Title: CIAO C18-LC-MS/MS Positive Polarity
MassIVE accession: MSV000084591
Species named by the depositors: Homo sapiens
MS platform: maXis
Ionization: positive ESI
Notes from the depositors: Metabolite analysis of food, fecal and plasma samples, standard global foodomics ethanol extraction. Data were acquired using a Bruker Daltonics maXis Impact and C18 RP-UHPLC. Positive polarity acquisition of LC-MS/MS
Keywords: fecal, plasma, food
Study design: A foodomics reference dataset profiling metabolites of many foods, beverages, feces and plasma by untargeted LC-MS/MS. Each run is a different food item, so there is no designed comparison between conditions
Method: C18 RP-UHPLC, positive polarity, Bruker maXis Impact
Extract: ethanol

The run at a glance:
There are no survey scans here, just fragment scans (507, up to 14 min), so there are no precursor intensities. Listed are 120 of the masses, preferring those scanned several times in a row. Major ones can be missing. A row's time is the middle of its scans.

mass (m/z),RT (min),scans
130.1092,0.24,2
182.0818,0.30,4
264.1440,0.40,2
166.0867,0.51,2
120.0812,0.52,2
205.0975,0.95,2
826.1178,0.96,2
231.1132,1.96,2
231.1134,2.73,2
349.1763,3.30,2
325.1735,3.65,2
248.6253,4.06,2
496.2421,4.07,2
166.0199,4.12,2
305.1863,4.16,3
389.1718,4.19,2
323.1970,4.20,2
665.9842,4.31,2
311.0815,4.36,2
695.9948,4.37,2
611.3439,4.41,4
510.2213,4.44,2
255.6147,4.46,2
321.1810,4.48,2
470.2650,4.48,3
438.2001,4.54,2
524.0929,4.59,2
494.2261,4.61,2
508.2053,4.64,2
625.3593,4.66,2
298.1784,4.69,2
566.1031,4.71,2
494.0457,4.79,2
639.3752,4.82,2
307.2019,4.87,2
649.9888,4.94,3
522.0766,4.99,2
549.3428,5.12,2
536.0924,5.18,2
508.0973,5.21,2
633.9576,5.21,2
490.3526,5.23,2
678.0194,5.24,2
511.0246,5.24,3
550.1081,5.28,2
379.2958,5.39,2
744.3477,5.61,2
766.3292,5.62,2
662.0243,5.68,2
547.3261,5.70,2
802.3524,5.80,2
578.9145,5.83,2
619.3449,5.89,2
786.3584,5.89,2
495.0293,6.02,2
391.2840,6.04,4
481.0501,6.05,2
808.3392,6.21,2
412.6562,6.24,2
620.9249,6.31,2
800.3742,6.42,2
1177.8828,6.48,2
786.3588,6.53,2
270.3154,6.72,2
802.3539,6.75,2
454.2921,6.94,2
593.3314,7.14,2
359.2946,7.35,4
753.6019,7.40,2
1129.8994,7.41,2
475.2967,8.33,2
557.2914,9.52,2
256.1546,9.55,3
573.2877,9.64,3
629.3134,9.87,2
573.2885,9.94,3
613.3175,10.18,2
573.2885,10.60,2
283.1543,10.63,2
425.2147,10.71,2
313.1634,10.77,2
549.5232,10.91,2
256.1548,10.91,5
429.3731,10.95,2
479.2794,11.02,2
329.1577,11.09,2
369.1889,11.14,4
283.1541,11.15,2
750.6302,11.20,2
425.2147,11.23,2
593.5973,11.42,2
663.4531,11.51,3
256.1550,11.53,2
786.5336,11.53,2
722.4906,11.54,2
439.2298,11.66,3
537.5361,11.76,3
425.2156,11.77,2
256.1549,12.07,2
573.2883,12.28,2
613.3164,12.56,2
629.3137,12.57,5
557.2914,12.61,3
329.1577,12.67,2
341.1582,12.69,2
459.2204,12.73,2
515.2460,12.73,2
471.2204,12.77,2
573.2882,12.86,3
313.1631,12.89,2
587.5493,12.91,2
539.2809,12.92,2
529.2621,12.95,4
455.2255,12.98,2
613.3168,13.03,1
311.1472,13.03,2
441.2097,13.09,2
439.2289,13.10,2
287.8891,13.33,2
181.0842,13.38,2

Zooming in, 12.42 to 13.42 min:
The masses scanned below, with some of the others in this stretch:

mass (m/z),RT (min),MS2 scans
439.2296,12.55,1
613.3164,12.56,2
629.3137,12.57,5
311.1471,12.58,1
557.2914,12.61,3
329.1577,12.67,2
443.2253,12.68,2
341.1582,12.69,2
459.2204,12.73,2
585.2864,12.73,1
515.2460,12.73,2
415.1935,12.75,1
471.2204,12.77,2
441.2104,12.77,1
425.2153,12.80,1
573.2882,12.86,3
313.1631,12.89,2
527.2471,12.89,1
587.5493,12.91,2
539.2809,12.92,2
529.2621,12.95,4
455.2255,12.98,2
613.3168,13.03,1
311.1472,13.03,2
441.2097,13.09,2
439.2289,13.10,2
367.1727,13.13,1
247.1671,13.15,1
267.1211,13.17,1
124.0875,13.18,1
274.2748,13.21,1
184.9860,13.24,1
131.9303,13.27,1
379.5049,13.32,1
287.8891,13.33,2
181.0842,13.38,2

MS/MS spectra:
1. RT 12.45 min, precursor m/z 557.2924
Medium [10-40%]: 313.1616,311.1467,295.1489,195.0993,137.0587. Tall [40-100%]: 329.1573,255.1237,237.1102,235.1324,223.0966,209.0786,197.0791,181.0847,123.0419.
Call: Tentative formulas, best first: C26H46NaO11+ 0.12.

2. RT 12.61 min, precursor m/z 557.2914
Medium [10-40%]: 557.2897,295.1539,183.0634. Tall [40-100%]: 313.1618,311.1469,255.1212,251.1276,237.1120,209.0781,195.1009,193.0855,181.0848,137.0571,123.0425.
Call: Tentative formulas, best first: C26H46NaO11+ 0.11.

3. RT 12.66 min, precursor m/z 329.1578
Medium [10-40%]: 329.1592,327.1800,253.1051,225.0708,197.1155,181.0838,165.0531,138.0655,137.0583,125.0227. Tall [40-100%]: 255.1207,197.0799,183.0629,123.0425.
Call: Tentative formulas, best first: C14H26NaO7+ 0.12. Neutral losses: C5H8O4 to 197.1155.

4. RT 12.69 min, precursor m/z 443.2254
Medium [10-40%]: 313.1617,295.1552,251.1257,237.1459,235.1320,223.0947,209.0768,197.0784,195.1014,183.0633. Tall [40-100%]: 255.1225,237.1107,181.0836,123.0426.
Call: Ion formula probably C20H36NaO9+. This ion alone may not settle the call.
Peak formulas, by exact mass:
183.0633 C7H12NaO4+
223.0947 C10H16NaO4+
237.1459 C12H22NaO3+
251.1257 C12H20NaO4+
313.1617 C14H26NaO6+

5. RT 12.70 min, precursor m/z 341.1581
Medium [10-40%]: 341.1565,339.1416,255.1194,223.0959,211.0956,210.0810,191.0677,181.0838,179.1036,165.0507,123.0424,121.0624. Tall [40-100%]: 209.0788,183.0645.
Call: Ion formula probably C15H26NaO7+. This ion alone may not settle the call.
Peak formulas, by exact mass:
121.0624 C6H10NaO+
179.1036 C9H16NaO2+
191.0677 C9H12NaO3+
341.1565 C15H26NaO7+ (precursor)

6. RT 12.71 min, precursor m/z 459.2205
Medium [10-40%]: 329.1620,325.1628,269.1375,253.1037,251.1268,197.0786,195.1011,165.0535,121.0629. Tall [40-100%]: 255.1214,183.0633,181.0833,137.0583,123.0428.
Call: Tentative formulas, best first: C20H36NaO10+ 0.13.

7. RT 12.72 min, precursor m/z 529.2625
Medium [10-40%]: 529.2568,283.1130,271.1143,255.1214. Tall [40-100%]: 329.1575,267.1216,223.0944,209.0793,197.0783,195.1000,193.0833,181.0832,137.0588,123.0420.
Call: Tentative formulas, best first: C24H42NaO11+ 0.09.

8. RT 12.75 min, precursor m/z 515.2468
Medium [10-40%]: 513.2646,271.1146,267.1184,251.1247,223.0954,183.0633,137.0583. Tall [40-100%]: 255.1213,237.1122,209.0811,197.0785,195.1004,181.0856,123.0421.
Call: Ion formula probably C21H35N6O9+. This spectrum alone may not be enough to confirm it.

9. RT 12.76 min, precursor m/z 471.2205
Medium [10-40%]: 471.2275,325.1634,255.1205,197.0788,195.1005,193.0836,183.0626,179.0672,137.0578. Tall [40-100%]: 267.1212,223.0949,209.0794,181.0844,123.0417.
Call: Ion formula probably C21H36NaO10+. This ion alone may not settle the call.
Peak formulas, by exact mass:
179.0672 C8H12NaO3+
183.0626 C7H12NaO4+
193.0836 C9H14NaO3+
223.0949 C10H16NaO4+
325.1634 C15H26NaO6+

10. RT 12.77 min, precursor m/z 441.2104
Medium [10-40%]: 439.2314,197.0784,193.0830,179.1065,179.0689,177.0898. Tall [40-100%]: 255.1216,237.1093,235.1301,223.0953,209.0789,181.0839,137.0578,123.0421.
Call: Tentative formulas, best first: C20H34NaO9+ 0.13.

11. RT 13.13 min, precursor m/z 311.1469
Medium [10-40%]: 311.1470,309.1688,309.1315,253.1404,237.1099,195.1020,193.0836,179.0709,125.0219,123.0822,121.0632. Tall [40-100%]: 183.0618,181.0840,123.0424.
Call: Ion formula probably C14H24NaO6+. This spectrum alone may not be enough to confirm it.
Peak formulas, by exact mass:
121.0632 C6H10NaO+
125.0219 C4H6NaO3+
183.0618 C7H12NaO4+
193.0836 C9H14NaO3+
253.1404 C12H22NaO4+ (C2H2O2 lost)
311.1470 C14H24NaO6+ (precursor)

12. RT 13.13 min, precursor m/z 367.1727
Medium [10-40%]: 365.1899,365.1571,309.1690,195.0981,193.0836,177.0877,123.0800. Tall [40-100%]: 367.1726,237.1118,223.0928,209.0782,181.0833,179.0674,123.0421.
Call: Ion formula probably C17H28NaO7+. This spectrum alone may not be enough to confirm it.
Peak formulas, by exact mass:
177.0877 C9H14NaO2+
179.0674 C8H12NaO3+
193.0836 C9H14NaO3+
223.0928 C10H16NaO4+
367.1726 C17H28NaO7+ (precursor)

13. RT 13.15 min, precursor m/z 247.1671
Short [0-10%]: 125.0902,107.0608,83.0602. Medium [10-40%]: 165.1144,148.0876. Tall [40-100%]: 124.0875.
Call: Ion formula probably C12H19N6+.
Peak formulas, by exact mass:
107.0608 C6H7N2+
124.0875 C6H10N3+
148.0876 C8H10N3+ (C4H9N3 lost)
165.1144 C8H13N4+ (C4H6N2 lost)

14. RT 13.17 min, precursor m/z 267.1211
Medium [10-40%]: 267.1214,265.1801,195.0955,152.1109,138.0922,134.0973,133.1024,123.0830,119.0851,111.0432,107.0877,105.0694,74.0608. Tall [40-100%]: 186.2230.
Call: Ion formula probably C14H19O5+. This spectrum alone may not be enough to confirm it. Much of the strong signal is not assigned to this ion.

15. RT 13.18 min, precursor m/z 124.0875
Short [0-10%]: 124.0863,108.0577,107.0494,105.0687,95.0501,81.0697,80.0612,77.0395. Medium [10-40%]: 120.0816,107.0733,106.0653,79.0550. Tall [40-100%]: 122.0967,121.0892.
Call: Ion formula probably C6H10N3+. Possibly formed in the source. Much of the strong signal is not assigned to this ion.

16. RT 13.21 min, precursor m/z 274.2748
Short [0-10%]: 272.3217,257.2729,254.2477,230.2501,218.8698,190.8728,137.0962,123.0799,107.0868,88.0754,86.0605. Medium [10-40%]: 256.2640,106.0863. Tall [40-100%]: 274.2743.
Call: Ion formula probably C16H36NO2+.

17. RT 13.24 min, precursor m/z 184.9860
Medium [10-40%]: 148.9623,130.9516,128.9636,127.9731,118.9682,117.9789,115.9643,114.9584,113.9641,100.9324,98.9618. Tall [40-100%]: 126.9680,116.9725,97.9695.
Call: Likely inorganic or metal-containing ion.

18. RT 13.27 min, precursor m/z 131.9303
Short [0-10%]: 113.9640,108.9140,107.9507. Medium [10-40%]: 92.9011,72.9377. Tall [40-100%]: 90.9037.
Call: Likely inorganic or metal-containing ion.

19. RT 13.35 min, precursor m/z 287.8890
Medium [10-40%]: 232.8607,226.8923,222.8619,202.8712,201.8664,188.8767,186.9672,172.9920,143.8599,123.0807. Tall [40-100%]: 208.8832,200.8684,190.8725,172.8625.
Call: Likely inorganic or metal-containing ion.

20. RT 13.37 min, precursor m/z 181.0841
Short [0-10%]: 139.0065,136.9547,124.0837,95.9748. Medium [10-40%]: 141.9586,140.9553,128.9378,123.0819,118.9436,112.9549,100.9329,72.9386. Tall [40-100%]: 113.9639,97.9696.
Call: Likely inorganic or metal-containing ion.

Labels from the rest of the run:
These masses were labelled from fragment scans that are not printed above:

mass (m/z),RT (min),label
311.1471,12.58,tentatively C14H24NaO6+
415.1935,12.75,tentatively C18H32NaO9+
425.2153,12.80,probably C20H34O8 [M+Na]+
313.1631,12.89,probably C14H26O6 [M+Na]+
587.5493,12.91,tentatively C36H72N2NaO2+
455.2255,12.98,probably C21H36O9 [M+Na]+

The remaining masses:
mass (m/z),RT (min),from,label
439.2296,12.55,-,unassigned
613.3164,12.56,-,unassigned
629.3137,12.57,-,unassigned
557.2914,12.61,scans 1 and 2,unassigned
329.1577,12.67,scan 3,unassigned
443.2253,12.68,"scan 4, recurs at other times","tentatively C20H36NaO9+ (perhaps background, or a peak's tail)"
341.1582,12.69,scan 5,tentatively C15H26NaO7+
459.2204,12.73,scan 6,unassigned
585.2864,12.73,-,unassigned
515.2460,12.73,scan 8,tentatively C21H35N6O9+
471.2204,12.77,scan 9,tentatively C21H36NaO10+
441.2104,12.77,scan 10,unassigned
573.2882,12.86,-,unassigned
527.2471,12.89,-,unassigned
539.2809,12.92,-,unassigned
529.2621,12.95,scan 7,unassigned
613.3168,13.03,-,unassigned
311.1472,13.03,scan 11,tentatively C14H24NaO6+
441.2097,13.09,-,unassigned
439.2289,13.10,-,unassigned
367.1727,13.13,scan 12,tentatively C17H28NaO7+
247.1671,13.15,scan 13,tentatively C12H19N6+
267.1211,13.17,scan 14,tentatively C14H19O5+ (the spectrum may be mixed)
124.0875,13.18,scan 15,tentatively C6H10N3+ (the spectrum may be mixed)
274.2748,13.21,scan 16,tentatively C16H36NO2+
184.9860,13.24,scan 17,probably an inorganic or metal-containing ion
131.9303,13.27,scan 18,probably an inorganic or metal-containing ion
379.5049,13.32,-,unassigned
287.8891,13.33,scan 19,probably an inorganic or metal-containing ion
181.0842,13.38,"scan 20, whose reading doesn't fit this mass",unassigned